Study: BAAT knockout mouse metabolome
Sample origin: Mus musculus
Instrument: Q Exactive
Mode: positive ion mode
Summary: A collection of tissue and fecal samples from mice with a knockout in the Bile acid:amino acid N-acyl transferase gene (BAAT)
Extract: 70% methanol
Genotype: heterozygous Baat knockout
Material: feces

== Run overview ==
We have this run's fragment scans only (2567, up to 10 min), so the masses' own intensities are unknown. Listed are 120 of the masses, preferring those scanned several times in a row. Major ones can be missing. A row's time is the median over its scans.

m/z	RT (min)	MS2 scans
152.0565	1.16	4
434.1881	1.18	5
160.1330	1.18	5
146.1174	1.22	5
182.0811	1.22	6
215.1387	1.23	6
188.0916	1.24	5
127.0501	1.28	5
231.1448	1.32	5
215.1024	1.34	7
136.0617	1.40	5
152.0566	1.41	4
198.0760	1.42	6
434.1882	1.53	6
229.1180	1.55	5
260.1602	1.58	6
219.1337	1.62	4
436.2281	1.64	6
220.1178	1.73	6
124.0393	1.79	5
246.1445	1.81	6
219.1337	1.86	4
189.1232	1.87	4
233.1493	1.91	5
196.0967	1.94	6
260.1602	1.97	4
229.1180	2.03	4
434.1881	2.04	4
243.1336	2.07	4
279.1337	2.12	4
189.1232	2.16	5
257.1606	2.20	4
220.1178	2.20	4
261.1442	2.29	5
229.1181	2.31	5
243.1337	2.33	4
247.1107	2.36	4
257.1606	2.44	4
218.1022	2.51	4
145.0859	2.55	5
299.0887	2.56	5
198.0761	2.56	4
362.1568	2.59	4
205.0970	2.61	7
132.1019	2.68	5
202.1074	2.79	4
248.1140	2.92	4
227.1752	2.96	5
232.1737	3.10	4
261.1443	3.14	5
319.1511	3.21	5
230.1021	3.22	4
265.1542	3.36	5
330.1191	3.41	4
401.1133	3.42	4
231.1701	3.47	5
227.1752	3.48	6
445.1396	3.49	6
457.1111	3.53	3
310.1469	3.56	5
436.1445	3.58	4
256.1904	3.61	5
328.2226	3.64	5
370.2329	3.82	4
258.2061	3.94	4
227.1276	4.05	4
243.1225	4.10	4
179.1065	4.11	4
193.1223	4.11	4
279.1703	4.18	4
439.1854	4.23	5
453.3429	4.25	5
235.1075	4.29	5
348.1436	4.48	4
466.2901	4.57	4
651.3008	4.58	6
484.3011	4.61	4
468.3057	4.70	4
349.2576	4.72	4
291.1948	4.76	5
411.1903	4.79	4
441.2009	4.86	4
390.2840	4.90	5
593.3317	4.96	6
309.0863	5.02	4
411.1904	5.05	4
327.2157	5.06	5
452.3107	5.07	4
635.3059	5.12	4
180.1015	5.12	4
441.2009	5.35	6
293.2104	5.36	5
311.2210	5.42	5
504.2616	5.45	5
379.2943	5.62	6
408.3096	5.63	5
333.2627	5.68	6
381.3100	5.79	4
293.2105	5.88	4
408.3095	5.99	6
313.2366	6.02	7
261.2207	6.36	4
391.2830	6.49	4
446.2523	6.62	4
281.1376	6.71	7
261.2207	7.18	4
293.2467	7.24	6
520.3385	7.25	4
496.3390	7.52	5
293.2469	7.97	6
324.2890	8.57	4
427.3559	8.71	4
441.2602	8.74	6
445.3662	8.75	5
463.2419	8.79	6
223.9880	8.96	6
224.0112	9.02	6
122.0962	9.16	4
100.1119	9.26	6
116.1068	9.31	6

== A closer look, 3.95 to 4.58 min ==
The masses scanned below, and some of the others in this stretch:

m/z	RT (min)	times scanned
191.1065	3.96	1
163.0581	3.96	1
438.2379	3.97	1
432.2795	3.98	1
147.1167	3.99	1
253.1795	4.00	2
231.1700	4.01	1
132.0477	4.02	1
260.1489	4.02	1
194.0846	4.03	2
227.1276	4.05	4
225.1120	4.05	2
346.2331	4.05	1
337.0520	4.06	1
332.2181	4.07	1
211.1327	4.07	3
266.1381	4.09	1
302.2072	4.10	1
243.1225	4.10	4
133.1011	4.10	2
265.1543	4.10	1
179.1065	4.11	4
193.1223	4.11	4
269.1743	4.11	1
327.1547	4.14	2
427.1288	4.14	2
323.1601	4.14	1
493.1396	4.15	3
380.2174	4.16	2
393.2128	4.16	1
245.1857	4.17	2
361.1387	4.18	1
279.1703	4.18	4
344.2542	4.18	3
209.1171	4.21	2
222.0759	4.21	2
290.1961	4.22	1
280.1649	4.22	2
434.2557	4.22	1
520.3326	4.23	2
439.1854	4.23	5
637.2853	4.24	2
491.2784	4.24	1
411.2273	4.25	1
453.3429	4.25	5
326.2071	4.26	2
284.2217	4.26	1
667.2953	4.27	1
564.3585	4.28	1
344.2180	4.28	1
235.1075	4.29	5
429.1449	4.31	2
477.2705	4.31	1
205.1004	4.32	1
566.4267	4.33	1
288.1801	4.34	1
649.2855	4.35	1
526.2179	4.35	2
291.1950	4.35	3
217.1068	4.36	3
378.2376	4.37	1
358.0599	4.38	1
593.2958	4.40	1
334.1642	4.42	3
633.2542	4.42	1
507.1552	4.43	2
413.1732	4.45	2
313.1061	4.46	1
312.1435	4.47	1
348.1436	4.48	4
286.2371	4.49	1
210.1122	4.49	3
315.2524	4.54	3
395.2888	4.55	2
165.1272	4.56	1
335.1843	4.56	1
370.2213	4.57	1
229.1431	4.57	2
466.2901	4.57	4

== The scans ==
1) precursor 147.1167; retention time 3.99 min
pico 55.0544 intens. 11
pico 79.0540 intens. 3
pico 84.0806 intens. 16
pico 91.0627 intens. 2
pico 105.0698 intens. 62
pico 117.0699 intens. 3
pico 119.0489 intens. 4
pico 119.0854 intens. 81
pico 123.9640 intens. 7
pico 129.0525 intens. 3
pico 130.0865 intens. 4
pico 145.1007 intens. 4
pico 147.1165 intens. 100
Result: Mass differences fit C2H4 to 119.0854, C3H6 to 105.0698. By mass alone: 145.1007 C11H13+, 119.0854 C9H11+, 105.0698 C8H9+, 55.0544 C4H7+.

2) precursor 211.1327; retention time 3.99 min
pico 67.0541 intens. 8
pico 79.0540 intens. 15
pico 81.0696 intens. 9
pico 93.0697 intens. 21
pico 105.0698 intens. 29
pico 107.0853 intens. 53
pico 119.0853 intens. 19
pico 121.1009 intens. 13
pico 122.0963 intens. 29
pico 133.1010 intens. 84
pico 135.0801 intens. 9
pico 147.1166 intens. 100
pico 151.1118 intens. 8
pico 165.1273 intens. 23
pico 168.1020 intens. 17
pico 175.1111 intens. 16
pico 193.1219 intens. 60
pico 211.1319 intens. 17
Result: Tentatively the lipid FA 12:3;O (C12H18O3, [M+H]+). (p = 0.51).
Annotated peaks:
  67.0541 = C5H7+ (C7H12O3 lost)
  79.0540 = C6H7+ (C6H12O3 lost)
  81.0696 = C6H9+ (C6H10O3 lost)
  93.0697 = C7H9+ (C5H10O3 lost)
  105.0698 = C8H9+ (C4H10O3 lost)
  107.0853 = C8H11+ (C4H8O3 lost)
  119.0853 = C9H11+ (C3H8O3 lost)
  121.1009 = C9H13+ (C3H6O3 lost)
  133.1010 = C10H13+ (C2H6O3 lost)
  135.0801 = C9H11O+ (C3H8O2 lost)
  147.1166 = C11H15+ (CH2O2 + H2O lost)
  151.1118 = C10H15O+ (C2H4O2 lost)
  165.1273 = C11H17O+ (CH2O2 lost)
  175.1111 = C12H15O+ (2 H2O lost)
  193.1219 = C12H17O2+ (H2O lost)
  211.1319 = C12H19O3+ precursor

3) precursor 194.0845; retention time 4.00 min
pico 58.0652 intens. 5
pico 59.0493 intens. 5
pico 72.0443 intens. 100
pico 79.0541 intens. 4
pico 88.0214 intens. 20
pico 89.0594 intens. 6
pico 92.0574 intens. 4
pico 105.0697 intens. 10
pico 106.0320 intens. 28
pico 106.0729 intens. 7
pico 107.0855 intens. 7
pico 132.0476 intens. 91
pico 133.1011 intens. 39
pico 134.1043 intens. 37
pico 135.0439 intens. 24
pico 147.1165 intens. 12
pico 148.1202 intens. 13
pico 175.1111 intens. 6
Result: Ion C7H16NO3S+, likely [M+H]+ of C7H15NO3S; structure open. A better scan would help confirm this. (p = 0.87).
Candidates for C7H15NO3S [M+H]+, with the chance of each:
  CN(C)C(=S)OCCOCCO (in silico) (8%)
  CC(OCCO)SC(=O)N(C)C (in silico) (3%)
  something else (89%)
Annotated peaks:
  58.0652 = C3H8N+ (C4H8O3S lost)
  59.0493 = C3H7O+ (C4H9NO2S lost)
  72.0443 = C3H6NO+ (C4H10O2S lost)
  79.0541 = C6H7+
  88.0214 = C3H6NS+ (C4H10O3 lost)
  89.0594 = C4H9O2+ (C3H7NOS lost)
  106.0320 = C3H8NOS+ (C4H8O2 lost)
  132.0476 = C5H10NOS+ (C2H6O2 lost)

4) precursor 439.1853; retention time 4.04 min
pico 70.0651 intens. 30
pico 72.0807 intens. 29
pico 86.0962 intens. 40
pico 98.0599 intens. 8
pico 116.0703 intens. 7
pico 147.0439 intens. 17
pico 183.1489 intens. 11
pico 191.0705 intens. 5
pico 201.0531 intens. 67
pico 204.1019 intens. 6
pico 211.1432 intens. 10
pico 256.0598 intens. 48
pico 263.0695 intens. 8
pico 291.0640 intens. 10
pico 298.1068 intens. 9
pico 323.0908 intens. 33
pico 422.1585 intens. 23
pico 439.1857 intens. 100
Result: Ion C24H27N2O6+, likely [M+H]+ of C24H26N2O6; structure open. (p = 0.82).
Annotated peaks:
  70.0651 = C4H8N+
  72.0807 = C4H10N+
  86.0962 = C5H12N+
  98.0599 = C5H8NO+
  116.0703 = C5H10NO2+
  147.0439 = C9H7O2+
  183.1489 = C10H19N2O+
  191.0705 = C11H11O3+
  204.1019 = C12H14NO2+
  211.1432 = C11H19N2O2+
  256.0598 = C14H10NO4+ (C10H17NO2 lost)
  263.0695 = C17H11O3+ (C7H16N2O3 lost)
  291.0640 = C18H11O4+ (C6H16N2O2 lost)
  298.1068 = C17H16NO4+ (C7H11NO2 lost)
  323.0908 = C19H15O5+ (C5H12N2O lost)
  422.1585 = C24H24NO6+ (NH3 lost)
  439.1857 = C24H27N2O6+ precursor

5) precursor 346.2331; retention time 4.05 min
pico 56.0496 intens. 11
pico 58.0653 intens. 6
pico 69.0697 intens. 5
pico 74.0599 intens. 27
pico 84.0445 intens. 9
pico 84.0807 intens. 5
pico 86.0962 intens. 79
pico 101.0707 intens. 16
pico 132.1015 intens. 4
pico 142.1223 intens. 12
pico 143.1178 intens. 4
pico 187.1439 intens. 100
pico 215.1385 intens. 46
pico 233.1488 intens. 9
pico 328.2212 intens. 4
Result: Ion C16H32N3O5+, likely [M+H]+ of C16H31N3O5; structure open. (p = 1.00). Likely class: Polypeptides.
Candidates for C16H31N3O5 [M+H]+, with the chance of each:
  Thr-Ile-Ile, CCC(C)C(NC(=O)C(NC(=O)C(N)C(C)O)C(C)CC)C(=O)O (13%)
  Thr-Ile-Leu, CCC(C)C(NC(=O)C(N)C(C)O)C(=O)NC(CC(C)C)C(=O)O (7%)
  Thr-Leu-Ile, CCC(C)C(NC(=O)C(CC(C)C)NC(=O)C(N)C(C)O)C(=O)O (5%)
  something else (75%)
Annotated peaks:
  56.0496 = C3H6N+
  58.0653 = C3H8N+
  69.0697 = C5H9+
  74.0599 = C3H8NO+
  84.0445 = C4H6NO+
  84.0807 = C5H10N+
  86.0962 = C5H12N+
  101.0707 = C4H9N2O+
  142.1223 = C8H16NO+
  187.1439 = C9H19N2O2+ (C7H13NO3 lost)
  215.1385 = C10H19N2O3+ (C6H13NO2 lost)
  233.1488 = C10H21N2O4+ (C6H11NO lost)

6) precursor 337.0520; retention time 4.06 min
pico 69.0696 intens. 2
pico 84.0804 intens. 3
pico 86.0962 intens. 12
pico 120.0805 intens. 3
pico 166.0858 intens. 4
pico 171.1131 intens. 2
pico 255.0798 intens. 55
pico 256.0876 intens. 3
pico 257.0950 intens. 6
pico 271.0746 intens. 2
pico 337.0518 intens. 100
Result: Mass differences fit SO3 to 257.0950. By mass alone: 120.0805 C8H10N+, 86.0962 C5H12N+, 84.0804 C5H10N+. Possible markers: 86.0962 (leucine or isoleucine immonium). Tentative formulas, best first: C11H17N2O6S2+, score 0.09.

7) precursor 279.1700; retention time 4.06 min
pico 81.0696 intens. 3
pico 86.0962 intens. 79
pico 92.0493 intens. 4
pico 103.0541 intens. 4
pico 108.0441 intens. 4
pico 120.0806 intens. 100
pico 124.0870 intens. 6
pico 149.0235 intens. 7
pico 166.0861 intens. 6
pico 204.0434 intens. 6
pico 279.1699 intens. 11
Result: Ion C15H23N2O3+, likely [M+H]+ of C15H22N2O3; structure open. (p = 0.94). Likely class: Carboxylic acids and derivatives.
Candidates for C15H22N2O3 [M+H]+, with the chance of each:
  H-Leu-Phe-OH, CC(C)CC(N)C(=O)NC(Cc1ccccc1)C(=O)O (12%)
  H-Phe-Leu-OH, CC(C)CC(NC(=O)C(N)Cc1ccccc1)C(=O)O (6%)
  H-Ile-Phe, CCC(C)C(N)C(=O)NC(Cc1ccccc1)C(=O)O (5%)
  Phenylalanylisoleucine, CCC(C)C(NC(=O)C(N)Cc1ccccc1)C(=O)O (3%)
  something else (74%)
Annotated peaks:
  86.0962 = C5H12N+ (C10H11NO3 lost)
  103.0541 = C8H7+ (C7H16N2O3 lost)
  120.0806 = C8H10N+ (C7H13NO3 lost)
  149.0235 = C8H5O3+ (C7H18N2 lost)
  166.0861 = C9H12NO2+ (C6H11NO lost)
  279.1699 = C15H23N2O3+ precursor

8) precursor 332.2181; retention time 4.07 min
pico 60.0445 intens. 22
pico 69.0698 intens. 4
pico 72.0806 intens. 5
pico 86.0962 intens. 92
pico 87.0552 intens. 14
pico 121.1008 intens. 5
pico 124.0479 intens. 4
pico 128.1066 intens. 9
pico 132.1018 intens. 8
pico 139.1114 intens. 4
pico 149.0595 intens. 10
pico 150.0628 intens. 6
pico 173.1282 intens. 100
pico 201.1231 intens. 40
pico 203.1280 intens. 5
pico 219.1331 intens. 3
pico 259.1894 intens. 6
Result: Ion C15H30N3O5+, likely [M+H]+ of C15H29N3O5; structure open. (p = 0.97). Likely class: Carboxylic acids and derivatives.
Candidates for C15H29N3O5 [M+H]+, with the chance of each:
  Ser-Ile-Ile, CCC(C)C(NC(=O)C(NC(=O)C(N)CO)C(C)CC)C(=O)O (16%)
  Ser-Ile-Leu, CCC(C)C(NC(=O)C(N)CO)C(=O)NC(CC(C)C)C(=O)O (10%)
  Ser-Leu-Leu, CC(C)CC(NC(=O)C(CC(C)C)NC(=O)C(N)CO)C(=O)O (4%)
  Ser-Leu-Ile, CCC(C)C(NC(=O)C(CC(C)C)NC(=O)C(N)CO)C(=O)O (4%)
  something else (66%)
Annotated peaks:
  60.0445 = C2H6NO+
  72.0806 = C4H10N+
  86.0962 = C5H12N+
  87.0552 = C3H7N2O+
  121.1008 = C9H13+
  128.1066 = C7H14NO+
  132.1018 = C6H14NO2+
  139.1114 = C9H15O+ (C6H15N3O4 lost)
  149.0595 = C9H9O2+
  173.1282 = C8H17N2O2+ (C7H13NO3 lost)
  201.1231 = C9H17N2O3+ (C6H13NO2 lost)
  259.1894 = C14H27O4+ (CH3N3O lost)

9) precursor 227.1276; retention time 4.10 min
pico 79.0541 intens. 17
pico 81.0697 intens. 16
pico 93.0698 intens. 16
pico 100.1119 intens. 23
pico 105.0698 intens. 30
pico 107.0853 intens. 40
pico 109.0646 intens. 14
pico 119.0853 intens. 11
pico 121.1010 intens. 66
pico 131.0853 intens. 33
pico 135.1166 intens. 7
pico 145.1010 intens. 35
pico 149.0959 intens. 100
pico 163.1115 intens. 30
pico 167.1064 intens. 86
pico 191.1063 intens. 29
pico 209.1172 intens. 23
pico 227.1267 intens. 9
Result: Ion C12H19O4+, likely [M+H]+ of C12H18O4; structure open. (p = 0.84).
Annotated peaks:
  79.0541 = C6H7+ (C6H12O4 lost)
  81.0697 = C6H9+ (C6H10O4 lost)
  93.0698 = C7H9+ (C5H10O4 lost)
  105.0698 = C8H9+ (C4H10O4 lost)
  107.0853 = C8H11+ (C4H8O4 lost)
  109.0646 = C7H9O+ (C5H10O3 lost)
  119.0853 = C9H11+ (C3H8O4 lost)
  121.1010 = C9H13+ (C3H6O4 lost)
  131.0853 = C10H11+
  135.1166 = C10H15+ (C2H4O4 lost)
  145.1010 = C11H13+
  149.0959 = C10H13O+ (C2H6O3 lost)
  163.1115 = C11H15O+ (CH2O2 + H2O lost)
  167.1064 = C10H15O2+ (C2H4O2 lost)
  191.1063 = C12H15O2+ (2 H2O lost)
  209.1172 = C12H17O3+ (H2O lost)
  227.1267 = C12H19O4+ precursor

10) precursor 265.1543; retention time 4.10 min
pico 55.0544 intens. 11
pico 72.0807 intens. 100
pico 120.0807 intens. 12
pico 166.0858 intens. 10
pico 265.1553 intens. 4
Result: [M+H]+ of C14H20N2O3; probably Valylphenylalanine, CC(C)C(N)C(=O)NC(Cc1ccccc1)C(=O)O or a near isomer. (p = 0.77). Likely class: Carboxylic acids and derivatives.
Annotated peaks:
  55.0544 = C4H7+
  72.0807 = C4H10N+ (C10H11NO3 lost)
  120.0807 = C8H10N+ (C6H11NO3 lost)
  166.0858 = C9H12NO2+ (C5H9NO lost)
  265.1553 = C14H21N2O3+ precursor

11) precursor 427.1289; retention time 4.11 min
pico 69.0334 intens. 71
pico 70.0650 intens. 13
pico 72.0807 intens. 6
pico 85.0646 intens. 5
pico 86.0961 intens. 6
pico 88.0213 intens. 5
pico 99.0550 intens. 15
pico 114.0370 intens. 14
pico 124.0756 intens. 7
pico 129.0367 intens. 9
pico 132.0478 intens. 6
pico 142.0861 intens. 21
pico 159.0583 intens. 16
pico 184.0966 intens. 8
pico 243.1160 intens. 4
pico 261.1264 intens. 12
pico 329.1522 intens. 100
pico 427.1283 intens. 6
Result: Tentatively CC=CC(=O)SCCNC(=O)CCNC(=O)C(O)C(C)(C)COP(=O)(O)O or a related isomer (C15H27N2O8PS, [M+H]+). (p = 0.51). Likely class: Carboxylic acids and derivatives.
Candidates for C15H27N2O8PS [M+H]+, with the chance of each:
  CC=CC(=O)SCCNC(=O)CCNC(=O)C(O)C(C)(C)COP(=O)(O)O (36%)
  C=C(C)C(=O)SCCNC(=O)CCNC(=O)C(O)C(C)(C)COP(=O)(O)O (in silico) (4%)
  CC(C)(COP(=O)(O)O)C(O)C(=O)NCCC(=O)NCCSC(=O)C1CC1 (in silico) (3%)
  something else (57%)
Annotated peaks:
  69.0334 = C4H5O+
  70.0650 = C4H8N+
  72.0807 = C4H10N+
  85.0646 = C5H9O+
  86.0961 = C5H12N+
  88.0213 = C3H6NS+
  99.0550 = C4H7N2O+
  114.0370 = C5H8NS+
  124.0756 = C7H10NO+
  129.0367 = C6H9OS+
  132.0478 = C5H10NOS+
  142.0861 = C7H12NO2+
  159.0583 = C6H11N2OS+
  184.0966 = C9H14NO3+
  243.1160 = C11H19N2O2S+ (C4H9O6P lost)
  261.1264 = C11H21N2O3S+ (C4H7O5P lost)
  329.1522 = C15H25N2O4S+ (H3PO4 lost)
  427.1283 = C15H28N2O8PS+ precursor

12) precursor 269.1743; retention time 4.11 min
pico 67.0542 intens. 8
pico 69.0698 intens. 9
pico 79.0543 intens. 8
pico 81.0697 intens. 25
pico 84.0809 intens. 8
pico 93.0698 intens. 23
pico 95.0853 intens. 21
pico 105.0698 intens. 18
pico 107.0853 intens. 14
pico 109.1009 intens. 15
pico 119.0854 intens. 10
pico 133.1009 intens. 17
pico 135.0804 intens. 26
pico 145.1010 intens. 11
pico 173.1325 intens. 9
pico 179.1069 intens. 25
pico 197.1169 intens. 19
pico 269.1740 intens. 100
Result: By mass alone: 135.0804 C9H11O+, 133.1009 C10H13+, 119.0854 C9H11+, 109.1009 C8H13+, 107.0853 C8H11+, 105.0698 C8H9+, 95.0853 C7H11+, 93.0698 C7H9+, 84.0809 C5H10N+, 81.0697 C6H9+, 79.0543 C6H7+, 69.0698 C5H9+, 67.0542 C5H7+. Possible markers: 84.0809 (lysine or pipecolate immonium).

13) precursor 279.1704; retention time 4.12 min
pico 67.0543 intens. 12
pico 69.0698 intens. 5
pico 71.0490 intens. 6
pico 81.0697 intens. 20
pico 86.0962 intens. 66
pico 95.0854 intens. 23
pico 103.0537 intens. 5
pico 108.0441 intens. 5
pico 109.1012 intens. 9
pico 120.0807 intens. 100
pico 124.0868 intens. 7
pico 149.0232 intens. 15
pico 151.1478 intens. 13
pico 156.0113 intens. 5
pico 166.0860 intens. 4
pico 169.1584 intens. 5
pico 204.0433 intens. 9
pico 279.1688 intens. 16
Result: Ion C15H23N2O3+, likely [M+H]+ of C15H22N2O3; structure open. (p = 0.89). Likely class: Carboxylic acids and derivatives.
Candidates for C15H22N2O3 [M+H]+, with the chance of each:
  H-Leu-Phe-OH, CC(C)CC(N)C(=O)NC(Cc1ccccc1)C(=O)O (12%)
  H-Phe-Leu-OH, CC(C)CC(NC(=O)C(N)Cc1ccccc1)C(=O)O (6%)
  H-Ile-Phe, CCC(C)C(N)C(=O)NC(Cc1ccccc1)C(=O)O (5%)
  Phenylalanylisoleucine, CCC(C)C(NC(=O)C(N)Cc1ccccc1)C(=O)O (3%)
  something else (74%)
Annotated peaks:
  67.0543 = C5H7+
  69.0698 = C5H9+
  71.0490 = C4H7O+
  81.0697 = C6H9+ (C9H14N2O3 lost)
  86.0962 = C5H12N+ (C10H11NO3 lost)
  95.0854 = C7H11+ (C8H12N2O3 lost)
  103.0537 = C8H7+ (C7H16N2O3 lost)
  108.0441 = C6H6NO+ (C9H17NO2 lost)
  109.1012 = C8H13+ (C7H10N2O3 lost)
  120.0807 = C8H10N+ (C7H13NO3 lost)
  149.0232 = C8H5O3+ (C7H18N2 lost)
  151.1478 = C11H19+ (C4H4N2O3 lost)
  169.1584 = C11H21O+ (C4H2N2O2 lost)
  279.1688 = C15H23N2O3+ precursor

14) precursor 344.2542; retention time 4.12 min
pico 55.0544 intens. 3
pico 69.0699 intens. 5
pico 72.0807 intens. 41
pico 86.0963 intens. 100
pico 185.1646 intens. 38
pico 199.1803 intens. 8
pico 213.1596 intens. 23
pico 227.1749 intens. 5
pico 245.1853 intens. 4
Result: Ion C17H34N3O4+, likely [M+H]+ of C17H33N3O4; structure open. (p = 0.99). Likely class: Polypeptides.
Candidates for C17H33N3O4 [M+H]+, with the chance of each:
  Val-Ile-Ile, CCC(C)C(NC(=O)C(NC(=O)C(N)C(C)C)C(C)CC)C(=O)O (6%)
  Val-Ile-Leu, CCC(C)C(NC(=O)C(N)C(C)C)C(=O)NC(CC(C)C)C(=O)O (4%)
  Val-Leu-Ile, CCC(C)C(NC(=O)C(CC(C)C)NC(=O)C(N)C(C)C)C(=O)O (3%)
  something else (87%)
Annotated peaks:
  69.0699 = C5H9+
  72.0807 = C4H10N+
  86.0963 = C5H12N+
  185.1646 = C10H21N2O+ (C7H13NO3 lost)
  199.1803 = C11H23N2O+ (C6H11NO3 lost)
  213.1596 = C11H21N2O2+ (C6H13NO2 lost)
  227.1749 = C12H23N2O2+ (C5H11NO2 lost)

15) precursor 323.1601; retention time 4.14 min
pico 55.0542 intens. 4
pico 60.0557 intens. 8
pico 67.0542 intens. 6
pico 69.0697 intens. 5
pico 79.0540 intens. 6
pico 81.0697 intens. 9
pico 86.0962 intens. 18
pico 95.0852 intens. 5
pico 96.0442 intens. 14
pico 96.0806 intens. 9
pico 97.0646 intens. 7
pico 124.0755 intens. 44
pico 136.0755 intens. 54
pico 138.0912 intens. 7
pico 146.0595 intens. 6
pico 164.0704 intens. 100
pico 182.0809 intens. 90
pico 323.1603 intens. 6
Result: By mass alone: 138.0912 C8H12NO+, 136.0755 C8H10NO+, 124.0755 C7H10NO+, 97.0646 C6H9O+, 96.0806 C6H10N+, 96.0442 C5H6NO+, 95.0852 C7H11+, 86.0962 C5H12N+, 81.0697 C6H9+, 79.0540 C6H7+, 69.0697 C5H9+, 67.0542 C5H7+. Possible markers: 136.0755 (tyrosine immonium), 86.0962 (leucine or isoleucine immonium). Tentative formulas, best first: C16H23N2O5+, score 0.42.

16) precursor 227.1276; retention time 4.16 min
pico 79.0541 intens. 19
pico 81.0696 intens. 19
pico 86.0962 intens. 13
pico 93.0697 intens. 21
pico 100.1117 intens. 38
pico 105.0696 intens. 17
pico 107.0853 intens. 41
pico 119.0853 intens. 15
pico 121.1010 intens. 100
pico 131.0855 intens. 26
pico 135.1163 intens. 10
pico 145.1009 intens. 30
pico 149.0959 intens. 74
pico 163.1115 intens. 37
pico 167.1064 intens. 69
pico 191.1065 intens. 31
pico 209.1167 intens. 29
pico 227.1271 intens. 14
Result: Mass differences fit H2O to 209.1167, 2 H2O to 191.1065, C2H4O2 to 167.1064, CH2O2 + H2O to 163.1115. By mass alone: 163.1115 C11H15O+, 149.0959 C10H13O+, 135.1163 C10H15+, 121.1010 C9H13+, 119.0853 C9H11+, 107.0853 C8H11+, 105.0696 C8H9+, 93.0697 C7H9+, 86.0962 C5H12N+, 81.0696 C6H9+, 79.0541 C6H7+.

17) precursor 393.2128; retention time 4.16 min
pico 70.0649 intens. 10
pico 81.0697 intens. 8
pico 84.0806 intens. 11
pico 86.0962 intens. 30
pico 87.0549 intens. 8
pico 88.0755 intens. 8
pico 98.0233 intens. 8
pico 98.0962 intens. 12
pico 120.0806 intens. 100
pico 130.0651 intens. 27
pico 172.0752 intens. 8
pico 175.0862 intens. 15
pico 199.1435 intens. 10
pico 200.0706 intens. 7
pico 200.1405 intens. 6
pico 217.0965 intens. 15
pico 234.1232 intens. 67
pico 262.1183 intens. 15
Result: Tentatively Asn-Phe-Leu, CC(C)CC(NC(=O)C(Cc1ccccc1)NC(=O)C(N)CC(N)=O)C(=O)O or a related isomer (C19H28N4O5, [M+H]+). (p = 0.52). Likely class: Polypeptides.
Candidates for C19H28N4O5 [M+H]+, with the chance of each:
  Asn-Phe-Leu, CC(C)CC(NC(=O)C(Cc1ccccc1)NC(=O)C(N)CC(N)=O)C(=O)O (32%)
  Asn-Phe-Ile, CCC(C)C(NC(=O)C(Cc1ccccc1)NC(=O)C(N)CC(N)=O)C(=O)O (9%)
  something else (59%)
Annotated peaks:
  70.0649 = C4H8N+
  81.0697 = C6H9+
  84.0806 = C5H10N+
  86.0962 = C5H12N+
  87.0549 = C3H7N2O+
  88.0755 = C4H10NO+
  98.0233 = C4H4NO2+
  98.0962 = C6H12N+
  120.0806 = C8H10N+
  130.0651 = C9H8N+
  172.0752 = C11H10NO+
  175.0862 = C10H11N2O+
  199.1435 = C10H19N2O2+ (C9H10N2O3 lost)
  200.0706 = C12H10NO2+ (C7H19N3O3 lost)
  217.0965 = C12H13N2O2+ (C7H16N2O3 lost)
  234.1232 = C12H16N3O2+ (C7H13NO3 lost)
  262.1183 = C13H16N3O3+ (C6H13NO2 lost)

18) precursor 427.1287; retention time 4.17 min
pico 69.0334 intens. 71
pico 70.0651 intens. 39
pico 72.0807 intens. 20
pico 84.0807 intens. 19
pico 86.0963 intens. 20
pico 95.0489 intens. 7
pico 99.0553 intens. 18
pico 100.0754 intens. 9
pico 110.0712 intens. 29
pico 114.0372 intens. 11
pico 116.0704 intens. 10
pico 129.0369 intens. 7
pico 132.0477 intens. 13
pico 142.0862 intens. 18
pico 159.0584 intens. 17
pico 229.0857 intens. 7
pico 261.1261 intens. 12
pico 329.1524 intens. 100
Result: Tentatively CC=CC(=O)SCCNC(=O)CCNC(=O)C(O)C(C)(C)COP(=O)(O)O or a related isomer (C15H27N2O8PS, [M+H]+). (p = 0.51). Likely class: Carboxylic acids and derivatives.
Candidates for C15H27N2O8PS [M+H]+, with the chance of each:
  CC=CC(=O)SCCNC(=O)CCNC(=O)C(O)C(C)(C)COP(=O)(O)O (36%)
  C=C(C)C(=O)SCCNC(=O)CCNC(=O)C(O)C(C)(C)COP(=O)(O)O (in silico) (4%)
  CC(C)(COP(=O)(O)O)C(O)C(=O)NCCC(=O)NCCSC(=O)C1CC1 (in silico) (3%)
  something else (57%)
Annotated peaks:
  69.0334 = C4H5O+
  70.0651 = C4H8N+
  72.0807 = C4H10N+
  84.0807 = C5H10N+
  86.0963 = C5H12N+
  95.0489 = C6H7O+
  99.0553 = C4H7N2O+
  100.0754 = C5H10NO+
  114.0372 = C5H8NS+
  116.0704 = C5H10NO2+
  129.0369 = C6H9OS+
  132.0477 = C5H10NOS+
  142.0862 = C7H12NO2+
  159.0584 = C6H11N2OS+
  261.1261 = C11H21N2O3S+ (C4H7O5P lost)
  329.1524 = C15H25N2O4S+ (H3PO4 lost)

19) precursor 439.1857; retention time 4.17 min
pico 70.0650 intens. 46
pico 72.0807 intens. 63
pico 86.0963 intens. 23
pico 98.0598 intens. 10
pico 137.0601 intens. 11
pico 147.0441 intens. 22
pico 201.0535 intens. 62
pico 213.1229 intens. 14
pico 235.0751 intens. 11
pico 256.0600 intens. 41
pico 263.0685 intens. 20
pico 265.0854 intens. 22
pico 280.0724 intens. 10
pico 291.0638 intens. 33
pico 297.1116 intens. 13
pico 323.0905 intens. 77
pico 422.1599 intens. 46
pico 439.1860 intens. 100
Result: Ion C24H27N2O6+, likely [M+H]+ of C24H26N2O6; structure open. A better scan would help confirm this. (p = 0.80).
Annotated peaks:
  70.0650 = C4H8N+
  72.0807 = C4H10N+
  86.0963 = C5H12N+
  98.0598 = C5H8NO+
  137.0601 = C8H9O2+
  147.0441 = C9H7O2+
  201.0535 = C12H9O3+
  213.1229 = C10H17N2O3+
  235.0751 = C16H11O2+
  256.0600 = C14H10NO4+ (C10H17NO2 lost)
  265.0854 = C17H13O3+ (C7H14N2O3 lost)
  280.0724 = C17H12O4+•
  291.0638 = C18H11O4+ (C6H16N2O2 lost)
  297.1116 = C18H17O4+ (C6H10N2O2 lost)
  323.0905 = C19H15O5+ (C5H12N2O lost)
  422.1599 = C24H24NO6+ (NH3 lost)
  439.1860 = C24H27N2O6+ precursor

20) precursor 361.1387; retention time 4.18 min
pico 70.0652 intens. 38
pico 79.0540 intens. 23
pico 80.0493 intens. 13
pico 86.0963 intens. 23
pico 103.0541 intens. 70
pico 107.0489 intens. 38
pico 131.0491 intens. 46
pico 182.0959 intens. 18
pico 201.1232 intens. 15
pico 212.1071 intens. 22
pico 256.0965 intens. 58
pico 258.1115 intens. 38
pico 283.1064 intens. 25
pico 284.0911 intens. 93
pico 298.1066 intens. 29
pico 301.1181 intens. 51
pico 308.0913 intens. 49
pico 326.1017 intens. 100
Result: Ion C18H21N2O6+, likely [M+H]+ of C18H20N2O6; structure open. A better scan would help confirm this. (p = 0.80).
Candidates for C18H20N2O6 [M+H]+, with the chance of each:
  CC1=C(CCC(=O)O)C(=Cc2[nH]c(C=O)c(C)c2CCC(=O)O)NC1=O (in silico) (7%)
  Cc1c(-c2[nH]c(C=O)c(CCC(=O)O)c2C)[nH]c(C=O)c1CCC(=O)O (in silico) (3%)
  Cc1c(C=O)[nH]c(-c2[nH]c(C=O)c(C)c2CCC(=O)O)c1CCC(=O)O (in silico) (3%)
  something else (87%)
Annotated peaks:
  70.0652 = C4H8N+
  79.0540 = C6H7+
  80.0493 = C5H6N+
  86.0963 = C5H12N+
  103.0541 = C8H7+
  107.0489 = C7H7O+
  131.0491 = C9H7O+
  182.0959 = C13H12N+ (C5H9NO6 lost)
  212.1071 = C14H14NO+ (C4H7NO5 lost)
  256.0965 = C15H14NO3+ (C3H7NO3 lost)
  258.1115 = C15H16NO3+ (C3H5NO3 lost)
  283.1064 = C16H15N2O3+ (C2H6O3 lost)
  284.0911 = C16H14NO4+ (C2H7NO2 lost)
  298.1066 = C17H16NO4+ (CH5NO2 lost)
  301.1181 = C16H17N2O4+ (C2H4O2 lost)
  308.0913 = C18H14NO4+ (2 H2O + NH3 lost)
  326.1017 = C18H16NO5+ (H2O + NH3 lost)

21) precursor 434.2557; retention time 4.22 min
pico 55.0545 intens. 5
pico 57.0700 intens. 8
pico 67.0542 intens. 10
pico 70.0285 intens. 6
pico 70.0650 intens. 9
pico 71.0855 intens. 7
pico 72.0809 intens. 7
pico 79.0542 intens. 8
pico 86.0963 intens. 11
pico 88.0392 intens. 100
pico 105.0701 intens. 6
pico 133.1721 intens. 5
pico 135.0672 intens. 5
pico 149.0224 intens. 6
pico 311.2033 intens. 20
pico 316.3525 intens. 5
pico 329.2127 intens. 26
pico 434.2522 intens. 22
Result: Tentative formulas, best first: C21H40NO6S+, score 0.69. Top candidate: [M+H]+ of C21H39NO6S. If C21H40NO6S+: peaks explained: 329.2127 C18H33O3S+, 311.2033 C18H31O2S+, 149.0224 C8H5O3+, 105.0701 C8H9+, 88.0392 C3H6NO2+, 86.0963 C5H12N+, 79.0542 C6H7+, 72.0809 C4H10N+, 71.0855 C5H11+, 70.0650 C4H8N+, 70.0285 C3H4NO+, 67.0542 C5H7+, 57.0700 C4H9+, 55.0545 C4H7+.

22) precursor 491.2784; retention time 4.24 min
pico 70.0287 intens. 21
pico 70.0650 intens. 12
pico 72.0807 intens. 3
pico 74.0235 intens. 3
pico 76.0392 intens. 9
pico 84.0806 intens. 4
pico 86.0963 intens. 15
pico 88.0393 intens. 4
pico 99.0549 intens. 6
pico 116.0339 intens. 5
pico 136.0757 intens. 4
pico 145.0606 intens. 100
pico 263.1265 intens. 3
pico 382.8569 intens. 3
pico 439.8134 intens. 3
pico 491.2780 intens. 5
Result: By mass alone: 145.0606 C5H9N2O3+, 99.0549 C4H7N2O+, 86.0963 C5H12N+, 76.0392 C2H6NO2+, 70.0650 C4H8N+, 70.0287 C3H4NO+. Possible markers: 86.0963 (leucine or isoleucine immonium).

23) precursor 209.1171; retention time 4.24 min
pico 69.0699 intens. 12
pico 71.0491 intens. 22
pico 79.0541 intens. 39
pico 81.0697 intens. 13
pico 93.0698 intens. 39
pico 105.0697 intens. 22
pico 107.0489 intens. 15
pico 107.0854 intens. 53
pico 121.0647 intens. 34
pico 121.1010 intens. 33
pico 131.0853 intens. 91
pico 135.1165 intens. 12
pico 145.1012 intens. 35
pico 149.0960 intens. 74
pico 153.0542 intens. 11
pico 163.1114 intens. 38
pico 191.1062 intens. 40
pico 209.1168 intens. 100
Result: Tentatively 12-hydroxyjasmonic acid, O=C(O)CC1CCC(=O)C1CC=CCCO or a related isomer (C12H18O4, [M+H-H2O]+). (p = 0.64).
Candidates for C12H18O4 [M+H-H2O]+, with the chance of each:
  12-hydroxyjasmonic acid, O=C(O)CC1CCC(=O)C1CC=CCCO (23%)
  4'-hydroxyjasmonic acid, CC(O)C=CCC1C(=O)CCC1CC(=O)O (6%)
  something else (71%)
Annotated peaks:
  69.0699 = C5H9+ (C7H8O3 lost)
  71.0491 = C4H7O+ (C8H10O2 lost)
  79.0541 = C6H7+ (C6H10O3 lost)
  81.0697 = C6H9+ (C6H8O3 lost)
  93.0698 = C7H9+ (C5H8O3 lost)
  105.0697 = C8H9+ (C4H8O3 lost)
  107.0489 = C7H7O+ (C5H10O2 lost)
  107.0854 = C8H11+ (C4H6O3 lost)
  121.0647 = C8H9O+ (C4H8O2 lost)
  121.1010 = C9H13+ (C3H4O3 lost)
  131.0853 = C10H11+ (C2H6O3 lost)
  135.1165 = C10H15+ (C2H2O3 lost)
  145.1012 = C11H13+ (CH2O2 + H2O lost)
  149.0960 = C10H13O+ (C2H4O2 lost)
  153.0542 = C8H9O3+ (C4H8 lost)
  163.1114 = C11H15O+ (CH2O2 lost)
  191.1062 = C12H15O2+ (H2O lost)
  209.1168 = C12H17O3+ precursor

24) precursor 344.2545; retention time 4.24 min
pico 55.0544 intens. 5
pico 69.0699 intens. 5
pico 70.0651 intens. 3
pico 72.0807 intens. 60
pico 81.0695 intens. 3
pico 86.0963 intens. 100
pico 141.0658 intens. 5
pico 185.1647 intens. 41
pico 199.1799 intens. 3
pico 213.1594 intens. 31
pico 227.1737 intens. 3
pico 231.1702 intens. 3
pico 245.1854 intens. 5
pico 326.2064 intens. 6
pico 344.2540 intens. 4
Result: Ion C17H34N3O4+, likely [M+H]+ of C17H33N3O4; structure open. (p = 0.98). Likely class: Polypeptides.
Candidates for C17H33N3O4 [M+H]+, with the chance of each:
  Val-Ile-Ile, CCC(C)C(NC(=O)C(NC(=O)C(N)C(C)C)C(C)CC)C(=O)O (6%)
  Val-Ile-Leu, CCC(C)C(NC(=O)C(N)C(C)C)C(=O)NC(CC(C)C)C(=O)O (4%)
  Val-Leu-Ile, CCC(C)C(NC(=O)C(CC(C)C)NC(=O)C(N)C(C)C)C(=O)O (3%)
  something else (87%)
Annotated peaks:
  55.0544 = C4H7+
  69.0699 = C5H9+
  72.0807 = C4H10N+
  86.0963 = C5H12N+
  141.0658 = C6H9N2O2+
  185.1647 = C10H21N2O+ (C7H13NO3 lost)
  213.1594 = C11H21N2O2+ (C6H13NO2 lost)
  245.1854 = C12H25N2O3+ (C5H9NO lost)
  344.2540 = C17H34N3O4+ precursor

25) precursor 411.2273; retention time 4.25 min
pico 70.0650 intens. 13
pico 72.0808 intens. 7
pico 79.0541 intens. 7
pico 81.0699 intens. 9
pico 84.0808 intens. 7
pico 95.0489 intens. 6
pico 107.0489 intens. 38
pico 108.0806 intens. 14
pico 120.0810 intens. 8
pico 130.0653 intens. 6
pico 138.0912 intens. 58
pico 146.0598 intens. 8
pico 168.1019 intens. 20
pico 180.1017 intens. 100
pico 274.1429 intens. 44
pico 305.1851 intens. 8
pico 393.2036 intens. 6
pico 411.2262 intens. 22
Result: Ion C24H31N2O4+, likely [M+H]+ of C24H30N2O4; structure open. (p = 0.84).
Candidates for C24H30N2O4 [M+H]+, with the chance of each:
  1-N,4-N-bis(2-phenoxyethyl)cyclohexane-1,4-dicarboxamide, O=C(NCCOc1ccccc1)C1CCC(C(=O)NCCOc2ccccc2)CC1 (35%)
  something else (65%)
Annotated peaks:
  70.0650 = C4H8N+
  72.0808 = C4H10N+
  79.0541 = C6H7+
  81.0699 = C6H9+
  84.0808 = C5H10N+
  95.0489 = C6H7O+
  107.0489 = C7H7O+
  108.0806 = C7H10N+
  120.0810 = C8H10N+
  130.0653 = C9H8N+
  138.0912 = C8H12NO+
  146.0598 = C9H8NO+
  168.1019 = C9H14NO2+
  180.1017 = C10H14NO2+
  274.1429 = C16H20NO3+ (C8H11NO lost)
  305.1851 = C17H25N2O3+ (C7H6O lost)
  411.2262 = C24H31N2O4+ precursor

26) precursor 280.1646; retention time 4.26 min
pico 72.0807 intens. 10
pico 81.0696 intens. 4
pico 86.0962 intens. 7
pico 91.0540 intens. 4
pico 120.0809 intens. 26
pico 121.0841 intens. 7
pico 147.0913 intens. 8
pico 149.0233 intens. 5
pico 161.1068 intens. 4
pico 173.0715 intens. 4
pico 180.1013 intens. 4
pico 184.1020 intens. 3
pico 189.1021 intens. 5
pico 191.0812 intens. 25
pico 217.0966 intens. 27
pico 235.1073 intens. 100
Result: Tentative composition C14H22N3O3+. (p = 0.86).
Annotated peaks:
  72.0807 = C4H10N+
  86.0962 = C5H12N+ (C9H10N2O3 lost)
  120.0809 = C8H10N+ (C6H12N2O3 lost)
  147.0913 = C9H11N2+ (C5H11NO3 lost)
  149.0233 = C8H5O3+ (C6H17N3 lost)
  161.1068 = C10H13N2+ (C4H9NO3 lost)
  180.1013 = C10H14NO2+ (C4H8N2O lost)
  189.1021 = C11H13N2O+ (C3H9NO2 lost)
  191.0812 = C10H11N2O2+ (C4H11NO lost)
  217.0966 = C12H13N2O2+
  235.1073 = C12H15N2O3+ (C2H7N lost)

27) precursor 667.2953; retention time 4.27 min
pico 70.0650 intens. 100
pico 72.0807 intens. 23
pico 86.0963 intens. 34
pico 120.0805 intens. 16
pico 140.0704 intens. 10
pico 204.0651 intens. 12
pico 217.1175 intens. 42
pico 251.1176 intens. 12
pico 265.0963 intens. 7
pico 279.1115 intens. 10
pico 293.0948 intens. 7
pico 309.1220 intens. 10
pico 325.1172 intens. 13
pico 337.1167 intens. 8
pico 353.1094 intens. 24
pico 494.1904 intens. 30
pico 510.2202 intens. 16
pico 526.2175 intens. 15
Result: Ion C34H43N4O10+, likely [M+H]+ of C34H42N4O10; structure open. A better scan would help confirm this. (p = 0.85).
Annotated peaks:
  70.0650 = C4H8N+
  72.0807 = C4H10N+
  86.0963 = C5H12N+
  120.0805 = C8H10N+
  140.0704 = C7H10NO2+
  204.0651 = C11H10NO3+
  217.1175 = C9H17N2O4+
  251.1176 = C16H15N2O+
  265.0963 = C16H13N2O2+
  279.1115 = C17H15N2O2+
  293.0948 = C22H13O+
  309.1220 = C18H17N2O3+
  325.1172 = C18H17N2O4+
  337.1167 = C19H17N2O4+
  353.1094 = C14H17N4O7+
  494.1904 = C26H28N3O7+ (C8H15NO3 lost)
  510.2202 = C24H34N2O10+•
  526.2175 = C27H32N3O8+ (C7H11NO2 lost)

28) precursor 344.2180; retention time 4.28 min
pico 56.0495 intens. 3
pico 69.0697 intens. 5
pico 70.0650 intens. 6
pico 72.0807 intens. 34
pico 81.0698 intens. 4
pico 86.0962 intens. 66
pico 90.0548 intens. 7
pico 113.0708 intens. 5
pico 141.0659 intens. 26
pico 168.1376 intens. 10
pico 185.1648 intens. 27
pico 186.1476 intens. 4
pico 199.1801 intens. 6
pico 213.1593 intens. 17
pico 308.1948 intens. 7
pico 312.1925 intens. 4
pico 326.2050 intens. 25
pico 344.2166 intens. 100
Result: Ion C16H30N3O5+, likely [M+H]+ of C16H29N3O5; structure open. (p = 0.72).
Annotated peaks:
  56.0495 = C3H6N+
  69.0697 = C5H9+
  70.0650 = C4H8N+
  72.0807 = C4H10N+
  81.0698 = C6H9+
  86.0962 = C5H12N+
  90.0548 = C3H8NO2+
  113.0708 = C5H9N2O+
  141.0659 = C6H9N2O2+
  168.1376 = C10H18NO+ (C6H12N2O4 lost)
  185.1648 = C10H21N2O+ (C6H9NO4 lost)
  186.1476 = C10H20NO2+ (C6H10N2O3 lost)
  199.1801 = C11H23N2O+ (C5H7NO4 lost)
  213.1593 = C11H21N2O2+ (C5H9NO3 lost)
  312.1925 = C15H26N3O4+ (CH4O lost)
  344.2166 = C16H30N3O5+ precursor

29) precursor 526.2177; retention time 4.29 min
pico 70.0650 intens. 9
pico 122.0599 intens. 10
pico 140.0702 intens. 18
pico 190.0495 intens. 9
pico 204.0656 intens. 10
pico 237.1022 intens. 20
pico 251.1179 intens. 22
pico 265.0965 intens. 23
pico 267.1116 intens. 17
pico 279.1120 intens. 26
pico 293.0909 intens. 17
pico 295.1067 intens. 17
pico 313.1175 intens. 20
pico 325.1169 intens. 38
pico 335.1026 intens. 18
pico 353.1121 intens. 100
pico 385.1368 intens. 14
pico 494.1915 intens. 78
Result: Mass differences fit CH4O to 494.1915. By mass alone: 140.0702 C7H10NO2+, 122.0599 C7H8NO+, 70.0650 C4H8N+. Tentative formulas, best first: C27H32N3O8+, score 0.21.

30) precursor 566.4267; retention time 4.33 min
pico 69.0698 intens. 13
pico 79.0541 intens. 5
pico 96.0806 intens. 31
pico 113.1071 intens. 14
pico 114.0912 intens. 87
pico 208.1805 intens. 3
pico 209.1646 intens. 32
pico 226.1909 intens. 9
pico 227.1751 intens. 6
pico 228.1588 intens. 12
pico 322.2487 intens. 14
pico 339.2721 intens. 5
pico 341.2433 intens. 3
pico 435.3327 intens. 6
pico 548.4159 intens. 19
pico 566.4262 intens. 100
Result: Tentatively O=C1CCCCCNC(=O)CCCCCNC(=O)CCCCCNC(=O)CCCCCNC(=O)CCCCCN1 (C30H55N5O5, [M+H]+). (p = 0.57).
Candidates for C30H55N5O5 [M+H]+, with the chance of each:
  O=C1CCCCCNC(=O)CCCCCNC(=O)CCCCCNC(=O)CCCCCNC(=O)CCCCCN1 (57%)
  something else (43%)
Annotated peaks:
  69.0698 = C5H9+
  79.0541 = C6H7+
  96.0806 = C6H10N+
  113.1071 = C6H13N2+
  114.0912 = C6H12NO+
  209.1646 = C12H21N2O+
  226.1909 = C12H24N3O+
  227.1751 = C12H23N2O2+
  228.1588 = C12H22NO3+
  322.2487 = C18H32N3O2+
  435.3327 = C24H43N4O3+ (C6H13NO2 lost)
  548.4159 = C30H54N5O4+ (H2O lost)
  566.4262 = C30H56N5O5+ precursor

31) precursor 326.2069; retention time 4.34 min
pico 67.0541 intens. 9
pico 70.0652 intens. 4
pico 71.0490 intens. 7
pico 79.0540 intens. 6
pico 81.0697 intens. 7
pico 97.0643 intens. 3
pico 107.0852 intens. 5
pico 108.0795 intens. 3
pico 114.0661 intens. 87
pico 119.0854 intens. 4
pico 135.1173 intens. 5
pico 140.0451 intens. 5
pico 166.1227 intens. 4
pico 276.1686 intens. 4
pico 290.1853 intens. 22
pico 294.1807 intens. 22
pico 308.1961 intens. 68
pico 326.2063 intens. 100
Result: Comes out with scan 28, and together they fit one molecule, C16H29N3O5, as [M+H]+ there and [M+H-H2O]+ here. That would make the ion C16H28N3O4+.
Annotated peaks:
  67.0541 = C5H7+
  70.0652 = C4H8N+
  71.0490 = C4H7O+
  79.0540 = C6H7+
  81.0697 = C6H9+
  107.0852 = C8H11+
  114.0661 = C4H8N3O+
  119.0854 = C9H11+
  135.1173 = C10H15+ (C6H13N3O4 lost)
  140.0451 = C5H6N3O2+ (C11H22O2 lost)
  166.1227 = C10H16NO+ (C6H12N2O3 lost)
  290.1853 = C16H24N3O2+ (2 H2O lost)
  294.1807 = C15H24N3O3+ (CH4O lost)
  308.1961 = C16H26N3O3+ (H2O lost)
  326.2063 = C16H28N3O4+ precursor

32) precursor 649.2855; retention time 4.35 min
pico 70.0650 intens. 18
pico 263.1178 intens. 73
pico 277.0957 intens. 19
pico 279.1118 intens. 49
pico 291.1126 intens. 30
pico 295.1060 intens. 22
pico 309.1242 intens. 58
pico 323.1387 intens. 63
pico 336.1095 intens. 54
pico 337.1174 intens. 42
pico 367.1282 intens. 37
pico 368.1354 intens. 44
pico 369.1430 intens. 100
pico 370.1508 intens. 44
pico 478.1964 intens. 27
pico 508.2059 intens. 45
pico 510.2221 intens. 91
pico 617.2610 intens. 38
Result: Tentative composition C34H41N4O9+. Another ion of the same compound would help confirm this. (p = 0.72).
Annotated peaks:
  70.0650 = C4H8N+
  263.1178 = C17H15N2O+
  277.0957 = C17H13N2O2+
  279.1118 = C17H15N2O2+
  291.1126 = C18H15N2O2+
  295.1060 = C17H15N2O3+
  309.1242 = C18H17N2O3+
  323.1387 = C19H19N2O3+
  336.1095 = C19H16N2O4+•
  337.1174 = C19H17N2O4+
  367.1282 = C20H19N2O5+
  368.1354 = C20H20N2O5+•
  369.1430 = C20H21N2O5+
  370.1508 = C20H22N2O5+•
  478.1964 = C26H28N3O6+ (C8H13NO3 lost)
  508.2059 = C27H30N3O7+ (C7H11NO2 lost)
  510.2221 = C27H32N3O7+ (C7H9NO2 lost)
  617.2610 = C33H37N4O8+ (CH4O lost)

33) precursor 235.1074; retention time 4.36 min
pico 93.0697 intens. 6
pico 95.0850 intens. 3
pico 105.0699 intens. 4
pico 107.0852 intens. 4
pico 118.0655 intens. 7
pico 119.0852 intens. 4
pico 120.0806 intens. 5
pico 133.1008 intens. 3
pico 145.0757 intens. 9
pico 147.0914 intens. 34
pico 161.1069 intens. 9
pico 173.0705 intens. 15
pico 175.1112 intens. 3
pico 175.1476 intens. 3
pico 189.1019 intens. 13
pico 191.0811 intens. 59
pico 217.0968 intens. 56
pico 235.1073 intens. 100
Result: Tentatively 4-(2-hydroxyethyl)-6,7-dimethyl-1H-quinoxaline-2,3-dione, Cc1cc2[nH]c(=O)c(=O)n(CCO)c2cc1C (C12H14N2O3, [M+H]+). (p = 0.58).
Candidates for C12H14N2O3 [M+H]+, with the chance of each:
  4-(2-hydroxyethyl)-6,7-dimethyl-1H-quinoxaline-2,3-dione, Cc1cc2[nH]c(=O)c(=O)n(CCO)c2cc1C (58%)
  something else (42%)
Annotated peaks:
  93.0697 = C7H9+ (C5H6N2O3 lost)
  95.0850 = C7H11+ (C5H4N2O3 lost)
  105.0699 = C8H9+ (C4H6N2O3 lost)
  107.0852 = C8H11+ (C4H4N2O3 lost)
  118.0655 = C8H8N+ (C4H7NO3 lost)
  119.0852 = C9H11+ (C3H4N2O3 lost)
  120.0806 = C8H10N+ (C4H5NO3 lost)
  133.1008 = C10H13+ (C2H2N2O3 lost)
  145.0757 = C9H9N2+ (C3H6O3 lost)
  147.0914 = C9H11N2+ (C3H4O3 lost)
  161.1069 = C10H13N2+ (C2H2O3 lost)
  173.0705 = C10H9N2O+ (C2H6O2 lost)
  189.1019 = C11H13N2O+ (CH2O2 lost)
  191.0811 = C10H11N2O2+ (C2H4O lost)
  217.0968 = C12H13N2O2+ (H2O lost)
  235.1073 = C12H15N2O3+ precursor

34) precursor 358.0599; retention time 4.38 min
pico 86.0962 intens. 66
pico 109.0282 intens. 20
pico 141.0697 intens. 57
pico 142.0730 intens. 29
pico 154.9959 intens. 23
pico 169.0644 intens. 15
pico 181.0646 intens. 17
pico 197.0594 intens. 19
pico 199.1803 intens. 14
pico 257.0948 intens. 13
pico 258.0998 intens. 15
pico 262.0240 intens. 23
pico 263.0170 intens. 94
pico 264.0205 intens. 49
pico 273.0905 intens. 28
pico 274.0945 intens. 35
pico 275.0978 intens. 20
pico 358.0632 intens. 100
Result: Likely metal adduct ion. (p = 0.66)

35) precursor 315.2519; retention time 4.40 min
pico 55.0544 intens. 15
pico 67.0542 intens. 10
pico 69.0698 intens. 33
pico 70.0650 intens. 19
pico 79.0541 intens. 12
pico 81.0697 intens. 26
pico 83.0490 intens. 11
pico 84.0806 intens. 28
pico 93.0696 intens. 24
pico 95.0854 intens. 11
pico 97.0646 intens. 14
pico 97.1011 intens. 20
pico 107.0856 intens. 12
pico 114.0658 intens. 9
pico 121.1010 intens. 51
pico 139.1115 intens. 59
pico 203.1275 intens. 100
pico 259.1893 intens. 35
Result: Mass differences fit C4H8 to 259.1893. By mass alone: 139.1115 C9H15O+, 114.0658 C4H8N3O+, 107.0856 C8H11+, 97.1011 C7H13+, 97.0646 C6H9O+, 95.0854 C7H11+, 93.0696 C7H9+, 84.0806 C5H10N+, 83.0490 C5H7O+, 81.0697 C6H9+, 79.0541 C6H7+, 70.0650 C4H8N+, 69.0698 C5H9+, 67.0542 C5H7+, 55.0544 C4H7+. Possible markers: 84.0806 (lysine or pipecolate immonium), 70.0650 (proline immonium).

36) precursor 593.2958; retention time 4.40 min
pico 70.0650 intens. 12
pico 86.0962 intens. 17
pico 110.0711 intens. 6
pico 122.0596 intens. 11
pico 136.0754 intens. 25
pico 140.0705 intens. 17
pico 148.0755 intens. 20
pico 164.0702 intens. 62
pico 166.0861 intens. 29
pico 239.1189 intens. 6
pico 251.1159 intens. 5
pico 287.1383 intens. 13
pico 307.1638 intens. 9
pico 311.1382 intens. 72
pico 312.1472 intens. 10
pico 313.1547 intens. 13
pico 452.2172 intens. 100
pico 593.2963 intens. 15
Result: Ion C32H41N4O7+, likely [M+H]+ of C32H40N4O7; structure open. (p = 0.85). Likely class: Tetrapyrroles and derivatives.
Annotated peaks:
  70.0650 = C4H8N+
  86.0962 = C5H12N+
  110.0711 = C5H8N3+
  122.0596 = C7H8NO+
  136.0754 = C8H10NO+
  140.0705 = C7H10NO2+
  148.0755 = C9H10NO+
  164.0702 = C9H10NO2+
  166.0861 = C9H12NO2+
  287.1383 = C16H19N2O3+
  307.1638 = C16H23N2O4+
  311.1382 = C18H19N2O3+
  312.1472 = C18H20N2O3+•
  313.1547 = C18H21N2O3+
  452.2172 = C25H30N3O5+ (C7H11NO2 lost)
  593.2963 = C32H41N4O7+ precursor

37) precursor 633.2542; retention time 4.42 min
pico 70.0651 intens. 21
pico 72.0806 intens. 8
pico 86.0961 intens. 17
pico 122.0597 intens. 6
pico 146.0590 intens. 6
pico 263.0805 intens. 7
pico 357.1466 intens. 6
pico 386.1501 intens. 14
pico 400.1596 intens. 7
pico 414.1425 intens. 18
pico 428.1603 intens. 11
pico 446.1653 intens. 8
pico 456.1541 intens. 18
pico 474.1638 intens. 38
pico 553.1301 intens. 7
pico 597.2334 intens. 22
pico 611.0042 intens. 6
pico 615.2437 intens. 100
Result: Ion C33H37N4O9+, likely [M+H]+ of C33H36N4O9; structure open. (p = 0.83).
Annotated peaks:
  70.0651 = C4H8N+
  72.0806 = C4H10N+
  86.0961 = C5H12N+
  122.0597 = C7H8NO+
  146.0590 = C9H8NO+
  263.0805 = C16H11N2O2+
  386.1501 = C23H20N3O3+
  400.1596 = C18H26NO9+
  414.1425 = C24H20N3O4+
  428.1603 = C25H22N3O4+
  456.1541 = C26H22N3O5+ (C7H15NO4 lost)
  474.1638 = C26H24N3O6+ (C7H13NO3 lost)
  597.2334 = C33H33N4O7+ (2 H2O lost)
  615.2437 = C33H35N4O8+ (H2O lost)

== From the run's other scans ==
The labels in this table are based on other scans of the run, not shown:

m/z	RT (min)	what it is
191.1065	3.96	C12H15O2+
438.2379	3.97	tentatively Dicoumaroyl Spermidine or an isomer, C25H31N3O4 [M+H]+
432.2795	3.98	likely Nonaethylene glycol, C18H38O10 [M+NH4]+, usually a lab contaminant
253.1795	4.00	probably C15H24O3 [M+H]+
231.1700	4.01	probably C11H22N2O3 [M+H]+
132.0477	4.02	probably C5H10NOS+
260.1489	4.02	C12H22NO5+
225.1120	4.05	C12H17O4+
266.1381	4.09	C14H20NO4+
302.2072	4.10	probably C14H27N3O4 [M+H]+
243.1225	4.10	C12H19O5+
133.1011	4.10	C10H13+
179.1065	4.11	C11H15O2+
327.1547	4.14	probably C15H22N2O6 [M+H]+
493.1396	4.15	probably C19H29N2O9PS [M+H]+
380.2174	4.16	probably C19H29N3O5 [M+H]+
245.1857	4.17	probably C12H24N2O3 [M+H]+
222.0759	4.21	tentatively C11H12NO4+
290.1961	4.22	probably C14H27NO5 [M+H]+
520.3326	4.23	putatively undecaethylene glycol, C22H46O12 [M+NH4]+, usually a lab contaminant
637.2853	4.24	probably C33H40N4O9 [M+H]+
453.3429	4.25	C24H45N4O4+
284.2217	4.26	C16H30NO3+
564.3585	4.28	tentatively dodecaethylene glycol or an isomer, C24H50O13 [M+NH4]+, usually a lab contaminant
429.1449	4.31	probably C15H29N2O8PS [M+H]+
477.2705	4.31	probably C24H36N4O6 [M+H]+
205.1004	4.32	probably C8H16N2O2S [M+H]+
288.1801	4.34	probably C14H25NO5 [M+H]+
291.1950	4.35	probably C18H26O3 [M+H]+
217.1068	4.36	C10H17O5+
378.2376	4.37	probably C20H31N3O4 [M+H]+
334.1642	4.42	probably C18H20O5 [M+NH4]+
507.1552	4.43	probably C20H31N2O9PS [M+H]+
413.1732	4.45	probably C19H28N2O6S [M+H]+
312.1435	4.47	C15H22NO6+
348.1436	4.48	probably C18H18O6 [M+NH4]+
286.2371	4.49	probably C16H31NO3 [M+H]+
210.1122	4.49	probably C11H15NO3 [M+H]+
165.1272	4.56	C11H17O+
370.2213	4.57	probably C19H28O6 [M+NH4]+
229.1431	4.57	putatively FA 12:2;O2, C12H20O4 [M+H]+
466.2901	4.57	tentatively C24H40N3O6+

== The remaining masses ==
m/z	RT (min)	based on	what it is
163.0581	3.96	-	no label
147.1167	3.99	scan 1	no label
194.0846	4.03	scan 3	probably C7H15NO3S [M+H]+
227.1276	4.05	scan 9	probably C12H18O4 [M+H]+
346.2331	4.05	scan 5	probably C16H31N3O5 [M+H]+
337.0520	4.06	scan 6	no label
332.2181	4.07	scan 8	probably C15H29N3O5 [M+H]+
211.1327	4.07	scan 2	tentatively FA 12:3;O, C12H18O3 [M+H]+
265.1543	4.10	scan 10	likely Valylphenylalanine or an isomer, C14H20N2O3 [M+H]+
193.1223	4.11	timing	probably [M+H-H2O]+ of the molecule that gives 211.1327 (tentatively FA 12:3;O)
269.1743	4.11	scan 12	no label
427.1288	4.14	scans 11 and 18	tentatively CC=CC(=O)SCCNC(=O)CCNC(=O)C(O)C(C)(C)COP(=O)(O)O or an isomer, C15H27N2O8PS [M+H]+
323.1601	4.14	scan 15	no label
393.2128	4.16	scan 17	tentatively Asn-Phe-Leu or an isomer, C19H28N4O5 [M+H]+
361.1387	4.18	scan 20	probably C18H20N2O6 [M+H]+
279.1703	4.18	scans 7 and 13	probably C15H22N2O3 [M+H]+
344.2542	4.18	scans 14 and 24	probably C17H33N3O4 [M+H]+
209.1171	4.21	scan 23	tentatively 12-hydroxyjasmonic acid or an isomer, C12H18O4 [M+H-H2O]+
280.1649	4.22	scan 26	tentatively C14H22N3O3+
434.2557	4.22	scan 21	no label
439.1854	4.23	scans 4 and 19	probably C24H26N2O6 [M+H]+
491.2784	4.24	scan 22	no label
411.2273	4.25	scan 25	probably C24H30N2O4 [M+H]+
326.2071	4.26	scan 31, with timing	probably [M+H-H2O]+ of the molecule that gives 344.2180 (C16H29N3O5)
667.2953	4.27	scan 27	probably C34H42N4O10 [M+H]+
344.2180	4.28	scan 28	probably C16H29N3O5 [M+H]+
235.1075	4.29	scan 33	tentatively 4-(2-hydroxyethyl)-6,7-dimethyl-1H-quinoxaline-2,3-dione, C12H14N2O3 [M+H]+
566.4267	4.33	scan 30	tentatively O=C1CCCCCNC(=O)CCCCCNC(=O)CCCCCNC(=O)CCCCCNC(=O)CCCCCN1, C30H55N5O5 [M+H]+, usually a lab contaminant
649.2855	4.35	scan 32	tentatively C34H41N4O9+
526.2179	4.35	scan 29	no label
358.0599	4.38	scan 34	probably a metal adduct ion
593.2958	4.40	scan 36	probably C32H40N4O7 [M+H]+
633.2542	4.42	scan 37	probably C33H36N4O9 [M+H]+
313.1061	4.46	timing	probably [M+H-H2O]+ of the molecule that gives 348.1436 (C18H18O6)
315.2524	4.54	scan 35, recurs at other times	no label (perhaps background, or a peak's tail)
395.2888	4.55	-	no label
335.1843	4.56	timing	probably [M+H-H2O]+ of the molecule that gives 370.2213 (C19H28O6)

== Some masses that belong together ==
- At 4.07 min, 2 masses probably come from one molecule, tentatively FA 12:3;O (C12H18O3): 211.1327 [M+H]+ and 193.1223 [M+H-H2O]+.
- At 4.28 min, 2 masses probably come from one molecule, C16H29N3O5: 344.2180 [M+H]+ and 326.2071 [M+H-H2O]+.
- At 4.48 min, 2 masses probably come from one molecule, C18H18O6: 348.1436 [M+NH4]+ and 313.1061 [M+H-H2O]+.
- At 4.57 min, 2 masses probably come from one molecule, C19H28O6: 370.2213 [M+NH4]+ and 335.1843 [M+H-H2O]+.